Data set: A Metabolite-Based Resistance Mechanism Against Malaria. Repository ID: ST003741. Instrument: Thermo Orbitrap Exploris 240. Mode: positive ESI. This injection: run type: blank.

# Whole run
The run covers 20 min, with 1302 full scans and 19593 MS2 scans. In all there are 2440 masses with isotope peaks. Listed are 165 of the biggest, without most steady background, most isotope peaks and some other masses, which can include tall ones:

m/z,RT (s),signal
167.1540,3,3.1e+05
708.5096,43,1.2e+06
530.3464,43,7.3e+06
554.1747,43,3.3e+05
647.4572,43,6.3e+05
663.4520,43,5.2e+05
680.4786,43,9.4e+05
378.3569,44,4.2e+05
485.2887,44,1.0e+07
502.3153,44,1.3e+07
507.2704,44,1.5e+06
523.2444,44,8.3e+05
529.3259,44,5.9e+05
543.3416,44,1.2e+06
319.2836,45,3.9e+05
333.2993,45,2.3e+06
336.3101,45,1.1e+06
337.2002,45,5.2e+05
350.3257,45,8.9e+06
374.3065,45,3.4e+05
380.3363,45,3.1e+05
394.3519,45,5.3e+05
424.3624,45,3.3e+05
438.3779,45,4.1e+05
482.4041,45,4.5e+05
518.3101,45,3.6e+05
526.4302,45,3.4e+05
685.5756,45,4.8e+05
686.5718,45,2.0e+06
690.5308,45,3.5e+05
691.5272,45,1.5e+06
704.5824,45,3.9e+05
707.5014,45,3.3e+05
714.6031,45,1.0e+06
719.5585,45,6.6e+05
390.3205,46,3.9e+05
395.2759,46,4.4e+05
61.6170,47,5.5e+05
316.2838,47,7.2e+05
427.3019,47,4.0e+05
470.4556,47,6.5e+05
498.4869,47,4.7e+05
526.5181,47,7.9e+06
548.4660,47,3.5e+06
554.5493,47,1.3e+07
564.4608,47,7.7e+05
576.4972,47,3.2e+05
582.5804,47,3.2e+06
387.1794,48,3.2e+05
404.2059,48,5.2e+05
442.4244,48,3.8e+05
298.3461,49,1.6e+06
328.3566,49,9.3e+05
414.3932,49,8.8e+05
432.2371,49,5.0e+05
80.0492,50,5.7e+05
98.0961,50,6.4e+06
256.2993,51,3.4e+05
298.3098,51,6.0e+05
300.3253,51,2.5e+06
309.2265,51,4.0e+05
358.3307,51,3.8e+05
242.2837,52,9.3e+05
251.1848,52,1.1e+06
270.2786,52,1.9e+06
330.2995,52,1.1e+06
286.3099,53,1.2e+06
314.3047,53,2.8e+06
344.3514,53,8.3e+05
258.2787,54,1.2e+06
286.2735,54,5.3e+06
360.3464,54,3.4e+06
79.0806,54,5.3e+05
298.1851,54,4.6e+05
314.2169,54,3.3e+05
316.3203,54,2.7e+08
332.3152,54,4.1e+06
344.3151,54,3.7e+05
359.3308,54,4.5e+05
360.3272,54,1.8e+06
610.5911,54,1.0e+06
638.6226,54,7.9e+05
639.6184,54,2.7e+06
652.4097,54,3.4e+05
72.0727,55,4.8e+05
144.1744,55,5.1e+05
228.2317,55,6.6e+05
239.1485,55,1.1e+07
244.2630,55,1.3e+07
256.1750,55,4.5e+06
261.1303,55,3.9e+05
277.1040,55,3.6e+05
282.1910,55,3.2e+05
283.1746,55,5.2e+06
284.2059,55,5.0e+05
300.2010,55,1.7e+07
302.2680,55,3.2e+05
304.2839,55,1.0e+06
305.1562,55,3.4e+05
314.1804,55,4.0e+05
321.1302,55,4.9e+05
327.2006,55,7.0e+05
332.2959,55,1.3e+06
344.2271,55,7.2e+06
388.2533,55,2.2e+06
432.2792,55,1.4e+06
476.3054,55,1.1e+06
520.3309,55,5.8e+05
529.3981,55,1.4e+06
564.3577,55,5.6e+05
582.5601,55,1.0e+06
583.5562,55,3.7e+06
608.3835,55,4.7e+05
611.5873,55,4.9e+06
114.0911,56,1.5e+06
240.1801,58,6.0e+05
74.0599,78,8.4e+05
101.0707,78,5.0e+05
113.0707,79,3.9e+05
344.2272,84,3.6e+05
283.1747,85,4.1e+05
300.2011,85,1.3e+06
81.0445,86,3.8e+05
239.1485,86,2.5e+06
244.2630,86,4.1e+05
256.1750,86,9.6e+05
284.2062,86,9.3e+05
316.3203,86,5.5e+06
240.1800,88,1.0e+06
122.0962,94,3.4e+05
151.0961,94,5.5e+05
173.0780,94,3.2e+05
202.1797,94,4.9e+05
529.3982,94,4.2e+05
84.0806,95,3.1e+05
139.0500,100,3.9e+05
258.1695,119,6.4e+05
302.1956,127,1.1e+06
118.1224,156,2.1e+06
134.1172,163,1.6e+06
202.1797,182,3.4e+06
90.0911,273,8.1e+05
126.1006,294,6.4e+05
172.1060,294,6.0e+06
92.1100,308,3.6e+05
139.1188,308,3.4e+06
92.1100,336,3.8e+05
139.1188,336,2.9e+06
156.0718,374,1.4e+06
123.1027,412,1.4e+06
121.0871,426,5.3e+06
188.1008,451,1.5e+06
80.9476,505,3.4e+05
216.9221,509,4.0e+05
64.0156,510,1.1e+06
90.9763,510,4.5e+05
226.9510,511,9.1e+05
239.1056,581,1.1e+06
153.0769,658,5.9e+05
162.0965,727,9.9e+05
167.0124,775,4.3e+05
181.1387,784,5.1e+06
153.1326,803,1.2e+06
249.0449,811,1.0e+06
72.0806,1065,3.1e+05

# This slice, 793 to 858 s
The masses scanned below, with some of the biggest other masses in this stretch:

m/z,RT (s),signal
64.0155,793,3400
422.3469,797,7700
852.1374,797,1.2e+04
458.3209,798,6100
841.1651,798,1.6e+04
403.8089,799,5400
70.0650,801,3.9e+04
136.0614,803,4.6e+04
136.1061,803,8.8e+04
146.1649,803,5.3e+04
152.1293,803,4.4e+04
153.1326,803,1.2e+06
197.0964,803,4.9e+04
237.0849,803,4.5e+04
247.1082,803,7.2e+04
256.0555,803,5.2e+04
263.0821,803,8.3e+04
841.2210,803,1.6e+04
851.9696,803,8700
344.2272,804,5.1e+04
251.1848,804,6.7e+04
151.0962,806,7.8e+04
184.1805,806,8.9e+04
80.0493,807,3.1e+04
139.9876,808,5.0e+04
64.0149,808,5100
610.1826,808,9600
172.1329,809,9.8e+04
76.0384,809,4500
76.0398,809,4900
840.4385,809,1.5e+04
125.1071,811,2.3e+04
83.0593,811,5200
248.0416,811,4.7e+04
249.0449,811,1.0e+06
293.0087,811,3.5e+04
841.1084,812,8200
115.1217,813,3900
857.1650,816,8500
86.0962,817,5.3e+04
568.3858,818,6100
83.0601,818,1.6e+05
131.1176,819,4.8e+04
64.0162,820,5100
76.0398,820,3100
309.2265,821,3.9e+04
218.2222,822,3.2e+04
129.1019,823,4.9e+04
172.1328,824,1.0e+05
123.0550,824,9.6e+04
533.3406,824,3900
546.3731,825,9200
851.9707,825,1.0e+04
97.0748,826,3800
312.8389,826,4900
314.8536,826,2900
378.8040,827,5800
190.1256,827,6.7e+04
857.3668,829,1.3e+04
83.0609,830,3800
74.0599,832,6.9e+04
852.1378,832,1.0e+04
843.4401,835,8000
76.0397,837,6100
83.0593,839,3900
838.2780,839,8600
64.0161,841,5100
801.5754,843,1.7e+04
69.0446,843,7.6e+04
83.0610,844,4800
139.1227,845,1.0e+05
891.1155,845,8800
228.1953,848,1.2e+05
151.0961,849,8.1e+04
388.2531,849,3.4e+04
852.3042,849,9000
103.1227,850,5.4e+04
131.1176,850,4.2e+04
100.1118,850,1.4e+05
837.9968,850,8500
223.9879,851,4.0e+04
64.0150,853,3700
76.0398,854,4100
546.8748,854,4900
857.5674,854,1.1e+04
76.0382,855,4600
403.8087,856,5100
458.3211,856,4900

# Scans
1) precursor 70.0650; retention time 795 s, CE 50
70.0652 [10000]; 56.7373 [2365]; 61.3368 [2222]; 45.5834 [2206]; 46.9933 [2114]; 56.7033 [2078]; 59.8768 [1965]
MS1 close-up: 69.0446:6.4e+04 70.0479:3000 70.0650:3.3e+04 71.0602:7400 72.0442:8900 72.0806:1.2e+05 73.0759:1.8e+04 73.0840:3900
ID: Best ion formula, uncertain: C4H8N+. This scan alone may not settle the call. Some main peaks are unassigned, so the spectrum may be mixed.

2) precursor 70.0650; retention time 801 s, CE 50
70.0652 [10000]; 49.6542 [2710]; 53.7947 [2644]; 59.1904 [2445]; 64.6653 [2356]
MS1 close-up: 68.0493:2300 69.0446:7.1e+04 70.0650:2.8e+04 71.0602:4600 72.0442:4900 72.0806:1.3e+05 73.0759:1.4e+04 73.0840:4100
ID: The ion is C4H8N+. This ion alone may not settle the call. Some main peaks are unassigned, so the spectrum may be mixed.

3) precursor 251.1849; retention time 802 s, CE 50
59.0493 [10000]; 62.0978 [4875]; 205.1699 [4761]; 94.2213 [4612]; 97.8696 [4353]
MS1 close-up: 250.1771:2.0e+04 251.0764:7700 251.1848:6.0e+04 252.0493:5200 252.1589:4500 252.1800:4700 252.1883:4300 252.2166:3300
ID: The ion is C12H27O5+. Some main peaks are unassigned, so the spectrum may be mixed.

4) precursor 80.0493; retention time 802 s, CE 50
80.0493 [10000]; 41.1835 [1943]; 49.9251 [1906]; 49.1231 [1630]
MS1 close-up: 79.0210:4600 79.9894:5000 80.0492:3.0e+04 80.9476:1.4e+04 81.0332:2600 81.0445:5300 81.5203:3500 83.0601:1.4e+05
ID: The ion is C5H6N+. Possibly formed in the source.

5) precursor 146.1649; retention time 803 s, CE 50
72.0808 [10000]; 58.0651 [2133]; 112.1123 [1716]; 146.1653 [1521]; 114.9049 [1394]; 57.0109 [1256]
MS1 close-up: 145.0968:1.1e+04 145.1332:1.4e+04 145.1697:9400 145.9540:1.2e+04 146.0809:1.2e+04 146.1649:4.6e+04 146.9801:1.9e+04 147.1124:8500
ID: [M+H]+ of C7H19N3; probably spermidine, NCCCCNCCCN or a near isomer. (p = 0.82). Class: Organonitrogen compounds.
Structure candidates for C7H19N3 [M+H]+, most likely first:
  spermidine, NCCCCNCCCN 44%
  none of these 56%
Fragment ions:
  58.0651 C3H8N+ loss of C4H12N2
  72.0808 C4H10N+ loss of C3H10N2
  146.1653 precursor

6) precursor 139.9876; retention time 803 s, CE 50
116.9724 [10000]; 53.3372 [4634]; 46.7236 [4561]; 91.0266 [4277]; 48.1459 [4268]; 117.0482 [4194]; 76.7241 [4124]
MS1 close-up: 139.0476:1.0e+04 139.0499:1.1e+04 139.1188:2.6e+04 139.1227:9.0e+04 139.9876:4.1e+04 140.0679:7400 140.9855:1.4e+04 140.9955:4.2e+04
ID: Reads as inorganic or metal-containing ion. This scan alone may not settle the call. (p = 0.78)

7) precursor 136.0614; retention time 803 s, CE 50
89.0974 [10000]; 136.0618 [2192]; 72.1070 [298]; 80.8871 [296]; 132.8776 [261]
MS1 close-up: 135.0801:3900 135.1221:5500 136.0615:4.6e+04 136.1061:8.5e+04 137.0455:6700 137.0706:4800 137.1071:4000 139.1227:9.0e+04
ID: The ion is C5H6N5+. This scan alone may not settle the call. Some main peaks are unassigned, so the spectrum may be mixed. The spectrum may be mixed.

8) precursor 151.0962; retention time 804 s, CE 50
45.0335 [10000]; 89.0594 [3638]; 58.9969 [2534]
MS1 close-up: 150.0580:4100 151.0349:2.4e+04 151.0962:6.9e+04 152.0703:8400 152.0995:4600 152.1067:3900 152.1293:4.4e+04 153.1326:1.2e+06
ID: Ion C6H15O4+, likely [M+H]+ of C6H14O4; structure open. (p = 0.73).
Structure candidates for C6H14O4 [M+H]+, most likely first:
  Triethylene glycol, OCCOCCOCCO 30%
  none of these 70%
Fragment ions:
  45.0335 C2H5O+ loss of C4H10O3
  89.0594 C4H9O2+ loss of C2H6O2

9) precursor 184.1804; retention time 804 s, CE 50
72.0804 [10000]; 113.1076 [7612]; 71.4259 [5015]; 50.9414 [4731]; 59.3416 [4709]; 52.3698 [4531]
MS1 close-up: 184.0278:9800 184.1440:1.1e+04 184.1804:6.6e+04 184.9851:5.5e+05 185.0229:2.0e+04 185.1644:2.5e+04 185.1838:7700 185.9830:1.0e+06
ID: The ion is C10H22N3+. Some main peaks are unassigned, so the spectrum may be mixed.

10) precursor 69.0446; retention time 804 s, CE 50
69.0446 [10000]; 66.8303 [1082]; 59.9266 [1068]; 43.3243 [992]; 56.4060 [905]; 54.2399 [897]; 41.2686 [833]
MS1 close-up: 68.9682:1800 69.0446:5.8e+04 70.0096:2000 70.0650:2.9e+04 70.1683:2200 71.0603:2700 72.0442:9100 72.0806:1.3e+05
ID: The ion is C3H5N2+. Possibly formed in the source.

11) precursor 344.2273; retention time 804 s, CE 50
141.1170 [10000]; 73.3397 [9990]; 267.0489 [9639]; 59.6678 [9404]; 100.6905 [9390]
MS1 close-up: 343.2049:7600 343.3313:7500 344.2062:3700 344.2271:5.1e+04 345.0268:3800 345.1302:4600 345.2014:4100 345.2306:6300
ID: Best ion formula, uncertain: C14H34NO8+. This scan alone may not settle the call. Some main peaks are unassigned, so the spectrum may be mixed.

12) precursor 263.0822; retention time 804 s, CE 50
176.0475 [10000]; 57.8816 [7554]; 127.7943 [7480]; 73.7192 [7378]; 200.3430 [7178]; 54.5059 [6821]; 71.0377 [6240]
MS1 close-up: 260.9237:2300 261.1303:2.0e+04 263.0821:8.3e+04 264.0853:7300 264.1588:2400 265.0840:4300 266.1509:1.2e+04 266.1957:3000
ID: The ion is C8H20KN2O3S+. This ion alone may not settle the call. Some main peaks are unassigned, so the spectrum may be mixed.

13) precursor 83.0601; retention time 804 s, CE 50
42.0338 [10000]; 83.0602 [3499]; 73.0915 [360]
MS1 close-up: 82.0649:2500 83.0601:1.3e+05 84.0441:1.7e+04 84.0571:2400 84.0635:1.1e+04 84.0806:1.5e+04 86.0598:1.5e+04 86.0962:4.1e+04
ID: The ion is C4H7N2+. This scan alone may not settle the call. (p = 0.98).
Fragment ions:
  42.0338 C2H4N+ loss of C2H3N
  83.0602 precursor

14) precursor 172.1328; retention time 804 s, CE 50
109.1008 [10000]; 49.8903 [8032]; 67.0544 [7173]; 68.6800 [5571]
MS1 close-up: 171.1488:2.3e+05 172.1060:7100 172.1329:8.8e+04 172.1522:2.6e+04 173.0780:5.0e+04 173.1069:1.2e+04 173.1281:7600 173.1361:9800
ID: The ion is C9H18NO2+. (p = 1.00).
Fragment ions:
  67.0544 C5H7+ loss of C4H11NO2
  109.1008 C8H13+ loss of CH5NO2

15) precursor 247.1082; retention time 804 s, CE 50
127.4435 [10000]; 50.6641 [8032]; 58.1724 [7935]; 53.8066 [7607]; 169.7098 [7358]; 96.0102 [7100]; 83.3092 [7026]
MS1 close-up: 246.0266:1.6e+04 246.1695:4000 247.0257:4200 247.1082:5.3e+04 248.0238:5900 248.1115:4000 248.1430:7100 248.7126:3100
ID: The ion is C8H20N2NaO3S+. This ion alone may not settle the call. Some main peaks are unassigned, so the spectrum may be mixed.

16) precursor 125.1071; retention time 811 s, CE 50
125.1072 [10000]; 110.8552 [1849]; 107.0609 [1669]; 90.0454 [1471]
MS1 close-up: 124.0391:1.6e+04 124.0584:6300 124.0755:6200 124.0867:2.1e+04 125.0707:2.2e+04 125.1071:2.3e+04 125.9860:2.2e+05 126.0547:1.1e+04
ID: Best ion formula, uncertain: C7H13N2+. This ion alone may not settle the call. The spectrum may be mixed.

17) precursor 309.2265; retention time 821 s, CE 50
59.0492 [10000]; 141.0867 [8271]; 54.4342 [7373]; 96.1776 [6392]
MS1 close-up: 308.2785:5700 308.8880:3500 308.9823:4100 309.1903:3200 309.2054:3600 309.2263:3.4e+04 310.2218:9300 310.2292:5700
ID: Best ion formula, uncertain: C15H33O6+. This scan alone may not settle the call. Some main peaks are unassigned, so the spectrum may be mixed.

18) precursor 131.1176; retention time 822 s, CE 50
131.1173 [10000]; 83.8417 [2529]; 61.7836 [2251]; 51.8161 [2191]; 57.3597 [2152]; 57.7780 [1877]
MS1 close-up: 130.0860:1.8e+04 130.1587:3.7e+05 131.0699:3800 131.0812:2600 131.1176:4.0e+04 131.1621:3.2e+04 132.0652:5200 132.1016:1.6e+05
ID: The ion is C6H15N2O+. This scan alone may not settle the call.

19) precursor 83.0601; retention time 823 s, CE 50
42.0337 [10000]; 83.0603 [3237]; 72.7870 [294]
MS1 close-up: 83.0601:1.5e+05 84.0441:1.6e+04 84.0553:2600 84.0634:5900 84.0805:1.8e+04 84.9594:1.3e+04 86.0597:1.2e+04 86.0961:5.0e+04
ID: The ion is C4H7N2+. This scan alone may not settle the call. (p = 0.98).
Fragment ions:
  42.0337 C2H4N+ loss of C2H3N
  83.0603 precursor

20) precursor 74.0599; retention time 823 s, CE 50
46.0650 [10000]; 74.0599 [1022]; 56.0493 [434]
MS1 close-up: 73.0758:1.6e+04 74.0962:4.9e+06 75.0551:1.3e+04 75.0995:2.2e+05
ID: Tentatively Dimethylformamide, CN(C)C=O (C3H7NO, [M+H]+). (p = 0.53) The spectrum may be mixed.
Structure candidates for C3H7NO [M+H]+, most likely first:
  Dimethylformamide, CN(C)C=O 53%
  N-Methylacetamide, CNC(C)=O 13%
  Aminoacetone, CC(=O)CN 4%
  Propanamide, CCC(N)=O 3%
  none of these 27%
Fragment ions:
  46.0650 C2H8N+ loss of CO
  56.0493 C3H6N+ loss of H2O
  74.0599 precursor

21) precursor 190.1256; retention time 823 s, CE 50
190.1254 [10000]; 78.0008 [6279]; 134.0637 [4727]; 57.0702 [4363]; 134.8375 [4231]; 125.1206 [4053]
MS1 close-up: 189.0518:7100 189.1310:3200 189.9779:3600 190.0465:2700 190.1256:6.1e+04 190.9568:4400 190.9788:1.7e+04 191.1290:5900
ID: The ion is C9H20NOS+. (p = 0.94).
Fragment ions:
  57.0702 C4H9+ loss of C5H11NOS
  78.0008 CH4NOS+ loss of C8H16
  134.0637 C5H12NOS+ loss of C4H8
  190.1254 precursor

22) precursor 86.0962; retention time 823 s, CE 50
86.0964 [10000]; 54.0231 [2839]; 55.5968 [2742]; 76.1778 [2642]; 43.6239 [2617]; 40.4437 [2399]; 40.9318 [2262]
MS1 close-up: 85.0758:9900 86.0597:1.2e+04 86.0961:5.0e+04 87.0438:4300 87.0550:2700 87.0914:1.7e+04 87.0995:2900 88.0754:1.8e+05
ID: The ion is C5H12N+. This scan alone may not settle the call. Some main peaks are unassigned, so the spectrum may be mixed.

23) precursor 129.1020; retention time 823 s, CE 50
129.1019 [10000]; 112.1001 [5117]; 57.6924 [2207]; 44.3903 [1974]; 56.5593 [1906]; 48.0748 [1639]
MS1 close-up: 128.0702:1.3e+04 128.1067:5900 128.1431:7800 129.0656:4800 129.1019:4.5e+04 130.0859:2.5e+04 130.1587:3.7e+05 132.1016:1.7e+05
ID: The ion is C6H13N2O+. This scan alone may not settle the call.

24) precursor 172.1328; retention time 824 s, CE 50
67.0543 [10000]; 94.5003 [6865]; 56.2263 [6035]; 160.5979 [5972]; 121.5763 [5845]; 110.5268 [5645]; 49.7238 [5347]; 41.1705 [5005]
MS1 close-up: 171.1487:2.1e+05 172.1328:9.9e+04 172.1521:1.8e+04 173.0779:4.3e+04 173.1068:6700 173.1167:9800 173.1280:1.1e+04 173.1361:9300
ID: The ion is C9H18NO2+. This scan alone may not settle the call. Some main peaks are unassigned, so the spectrum may be mixed.

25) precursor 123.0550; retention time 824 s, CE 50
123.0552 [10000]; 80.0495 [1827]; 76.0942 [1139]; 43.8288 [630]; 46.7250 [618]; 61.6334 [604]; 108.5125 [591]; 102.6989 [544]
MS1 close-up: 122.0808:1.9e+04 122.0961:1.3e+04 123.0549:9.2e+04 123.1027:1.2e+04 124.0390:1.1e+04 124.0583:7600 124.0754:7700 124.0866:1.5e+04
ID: The ion is C6H7N2O+. This scan alone may not settle the call.

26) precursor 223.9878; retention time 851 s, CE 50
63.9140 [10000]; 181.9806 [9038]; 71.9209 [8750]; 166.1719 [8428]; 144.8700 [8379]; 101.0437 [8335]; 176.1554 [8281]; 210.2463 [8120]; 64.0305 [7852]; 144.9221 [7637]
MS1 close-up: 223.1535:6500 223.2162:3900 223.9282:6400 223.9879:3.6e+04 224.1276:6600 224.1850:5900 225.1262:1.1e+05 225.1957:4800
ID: Reads as inorganic or metal-containing ion. (p = 0.65)

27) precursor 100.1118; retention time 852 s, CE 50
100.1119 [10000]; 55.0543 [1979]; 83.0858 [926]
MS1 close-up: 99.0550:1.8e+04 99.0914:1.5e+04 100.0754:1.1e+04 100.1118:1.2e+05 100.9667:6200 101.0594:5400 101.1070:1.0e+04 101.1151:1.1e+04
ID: The ion is C6H14N+. (p = 1.00).
Fragment ions:
  55.0543 C4H7+ loss of C2H7N
  83.0858 C6H11+ loss of NH3
  100.1119 precursor

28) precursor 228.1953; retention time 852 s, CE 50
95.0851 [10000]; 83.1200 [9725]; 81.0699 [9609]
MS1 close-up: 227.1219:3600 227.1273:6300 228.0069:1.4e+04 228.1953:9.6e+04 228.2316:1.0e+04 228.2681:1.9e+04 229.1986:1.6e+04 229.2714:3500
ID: The ion is C13H26NO2+. (p = 1.00).
Fragment ions:
  81.0699 C6H9+ loss of C7H17NO2
  95.0851 C7H11+ loss of C6H15NO2

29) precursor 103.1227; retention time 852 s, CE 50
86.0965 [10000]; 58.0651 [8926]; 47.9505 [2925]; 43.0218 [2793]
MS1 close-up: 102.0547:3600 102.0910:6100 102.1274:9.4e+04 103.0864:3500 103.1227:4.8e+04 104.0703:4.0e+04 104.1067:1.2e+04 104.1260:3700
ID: Ion C5H15N2+, likely [M+H]+ of C5H14N2; structure open. (p = 0.99). Class: Organonitrogen compounds.
Structure candidates for C5H14N2 [M+H]+, most likely first:
  Dimethylaminopropylamine, CN(C)CCCN 16%
  N'-ethylpropane-1,3-diamine, CCNCCCN 5%
  none of these 79%
Fragment ions:
  58.0651 C3H8N+ loss of C2H7N
  86.0965 C5H12N+ loss of NH3

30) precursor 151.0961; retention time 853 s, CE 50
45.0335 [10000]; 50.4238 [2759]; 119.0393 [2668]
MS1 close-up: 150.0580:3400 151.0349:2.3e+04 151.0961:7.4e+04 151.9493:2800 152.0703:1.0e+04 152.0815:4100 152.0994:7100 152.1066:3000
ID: Ion C6H15O4+, likely [M+H]+ of C6H14O4; structure open. This scan alone may not settle the call. (p = 0.79).
Structure candidates for C6H14O4 [M+H]+, most likely first:
  Triethylene glycol, OCCOCCOCCO 48%
  none of these 52%
Fragment ions:
  45.0335 C2H5O+ loss of C4H10O3

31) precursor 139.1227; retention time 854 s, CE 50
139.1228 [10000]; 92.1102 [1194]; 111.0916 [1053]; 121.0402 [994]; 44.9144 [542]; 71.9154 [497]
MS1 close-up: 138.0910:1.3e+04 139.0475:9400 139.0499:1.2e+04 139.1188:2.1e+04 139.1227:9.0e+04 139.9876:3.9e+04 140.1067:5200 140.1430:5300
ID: The ion is C8H15N2+. This scan alone may not settle the call.

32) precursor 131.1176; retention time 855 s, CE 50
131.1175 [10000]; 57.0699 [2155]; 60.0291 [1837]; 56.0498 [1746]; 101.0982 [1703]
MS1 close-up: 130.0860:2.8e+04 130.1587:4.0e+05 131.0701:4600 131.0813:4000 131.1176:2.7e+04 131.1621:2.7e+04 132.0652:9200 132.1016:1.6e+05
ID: Ion C6H15N2O+, likely [M+H]+ of C6H14N2O; structure open. (p = 0.81) The spectrum may be mixed.
Fragment ions:
  56.0498 C3H6N+ loss of C3H9NO
  57.0699 C4H9+ loss of C2H6N2O
  131.1175 precursor

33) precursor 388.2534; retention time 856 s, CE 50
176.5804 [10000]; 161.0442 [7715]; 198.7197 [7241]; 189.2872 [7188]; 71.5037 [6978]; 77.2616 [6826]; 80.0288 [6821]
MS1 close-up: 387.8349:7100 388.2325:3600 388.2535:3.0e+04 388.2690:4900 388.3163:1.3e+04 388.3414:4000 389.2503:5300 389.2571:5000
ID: Best ion formula, uncertain: C16H38NO9+. This scan alone may not settle the call. Some main peaks are unassigned, so the spectrum may be mixed. The spectrum may be mixed.

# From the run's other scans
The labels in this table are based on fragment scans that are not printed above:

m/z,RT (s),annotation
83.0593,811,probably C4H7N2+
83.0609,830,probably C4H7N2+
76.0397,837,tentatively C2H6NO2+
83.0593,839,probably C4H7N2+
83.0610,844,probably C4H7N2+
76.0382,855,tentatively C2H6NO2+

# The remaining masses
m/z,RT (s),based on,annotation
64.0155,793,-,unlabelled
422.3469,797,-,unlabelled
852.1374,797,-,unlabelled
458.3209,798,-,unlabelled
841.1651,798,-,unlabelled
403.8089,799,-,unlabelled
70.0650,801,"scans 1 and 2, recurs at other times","tentatively C4H8N+ (the spectrum may be mixed) (perhaps background, or a peak's tail)"
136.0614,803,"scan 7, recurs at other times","probably C5H6N5+ (the spectrum may be mixed) (perhaps background, or a peak's tail)"
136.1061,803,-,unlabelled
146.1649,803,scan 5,"likely spermidine or an isomer, C7H19N3 [M+H]+"
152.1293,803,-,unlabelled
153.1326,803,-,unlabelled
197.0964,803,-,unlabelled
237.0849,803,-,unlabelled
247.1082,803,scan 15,probably C8H20N2NaO3S+ (the spectrum may be mixed)
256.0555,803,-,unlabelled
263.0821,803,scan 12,probably C8H20KN2O3S+ (the spectrum may be mixed)
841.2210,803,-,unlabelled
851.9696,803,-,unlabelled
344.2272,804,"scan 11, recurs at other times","tentatively C14H34NO8+ (the spectrum may be mixed) (perhaps background, or a peak's tail)"
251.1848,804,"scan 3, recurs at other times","probably C12H27O5+ (the spectrum may be mixed) (perhaps background, or a peak's tail)"
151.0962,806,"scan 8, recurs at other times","probably C6H14O4 [M+H]+ (perhaps background, or a peak's tail)"
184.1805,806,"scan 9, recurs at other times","probably C10H22N3+ (the spectrum may be mixed) (perhaps background, or a peak's tail)"
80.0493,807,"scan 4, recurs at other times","probably C5H6N+ (perhaps background, or a peak's tail)"
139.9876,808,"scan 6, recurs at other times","probably an inorganic or metal-containing ion (perhaps background, or a peak's tail)"
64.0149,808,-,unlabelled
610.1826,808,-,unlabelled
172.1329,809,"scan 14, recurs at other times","C9H18NO2+ (perhaps background, or a peak's tail)"
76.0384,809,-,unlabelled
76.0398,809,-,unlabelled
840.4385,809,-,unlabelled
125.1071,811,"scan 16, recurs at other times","tentatively C7H13N2+ (the spectrum may be mixed) (perhaps background, or a peak's tail)"
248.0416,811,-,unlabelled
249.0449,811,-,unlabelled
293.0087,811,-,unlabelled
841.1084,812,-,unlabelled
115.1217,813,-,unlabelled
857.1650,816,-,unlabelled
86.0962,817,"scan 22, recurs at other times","probably C5H12N+ (the spectrum may be mixed) (perhaps background, or a peak's tail)"
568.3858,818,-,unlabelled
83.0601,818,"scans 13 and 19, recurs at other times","probably C4H7N2+ (perhaps background, or a peak's tail)"
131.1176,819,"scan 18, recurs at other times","probably C6H15N2O+ (perhaps background, or a peak's tail)"
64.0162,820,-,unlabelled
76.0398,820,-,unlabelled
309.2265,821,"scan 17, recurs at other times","tentatively C15H33O6+ (the spectrum may be mixed) (perhaps background, or a peak's tail)"
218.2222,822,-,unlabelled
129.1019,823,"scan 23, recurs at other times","probably C6H13N2O+ (perhaps background, or a peak's tail)"
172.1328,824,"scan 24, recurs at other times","probably C9H18NO2+ (the spectrum may be mixed) (perhaps background, or a peak's tail)"
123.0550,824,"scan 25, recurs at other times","probably C6H7N2O+ (perhaps background, or a peak's tail)"
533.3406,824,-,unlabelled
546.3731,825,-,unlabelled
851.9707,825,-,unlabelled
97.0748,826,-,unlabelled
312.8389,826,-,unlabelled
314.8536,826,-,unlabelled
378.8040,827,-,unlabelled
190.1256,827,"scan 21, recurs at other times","C9H20NOS+ (perhaps background, or a peak's tail)"
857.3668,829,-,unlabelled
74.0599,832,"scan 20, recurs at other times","tentatively Dimethylformamide, C3H7NO [M+H]+ (the spectrum may be mixed), usually a lab contaminant (perhaps background, or a peak's tail)"
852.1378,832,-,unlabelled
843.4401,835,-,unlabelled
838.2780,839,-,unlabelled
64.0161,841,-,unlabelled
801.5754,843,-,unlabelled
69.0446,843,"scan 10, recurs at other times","probably C3H5N2+ (perhaps background, or a peak's tail)"
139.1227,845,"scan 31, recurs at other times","probably C8H15N2+ (perhaps background, or a peak's tail)"
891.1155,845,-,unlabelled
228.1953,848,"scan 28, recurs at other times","C13H26NO2+ (perhaps background, or a peak's tail)"
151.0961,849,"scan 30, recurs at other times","probably C6H14O4 [M+H]+ (perhaps background, or a peak's tail)"
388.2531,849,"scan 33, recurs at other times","tentatively C16H38NO9+ (the spectrum may be mixed) (perhaps background, or a peak's tail)"
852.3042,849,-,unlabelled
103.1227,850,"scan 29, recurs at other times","probably C5H14N2 [M+H]+ (perhaps background, or a peak's tail)"
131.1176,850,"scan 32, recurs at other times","probably C6H14N2O [M+H]+ (the spectrum may be mixed) (perhaps background, or a peak's tail)"
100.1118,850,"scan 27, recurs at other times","C6H14N+ (perhaps background, or a peak's tail)"
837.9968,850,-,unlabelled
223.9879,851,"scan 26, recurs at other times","probably an inorganic or metal-containing ion (perhaps background, or a peak's tail)"
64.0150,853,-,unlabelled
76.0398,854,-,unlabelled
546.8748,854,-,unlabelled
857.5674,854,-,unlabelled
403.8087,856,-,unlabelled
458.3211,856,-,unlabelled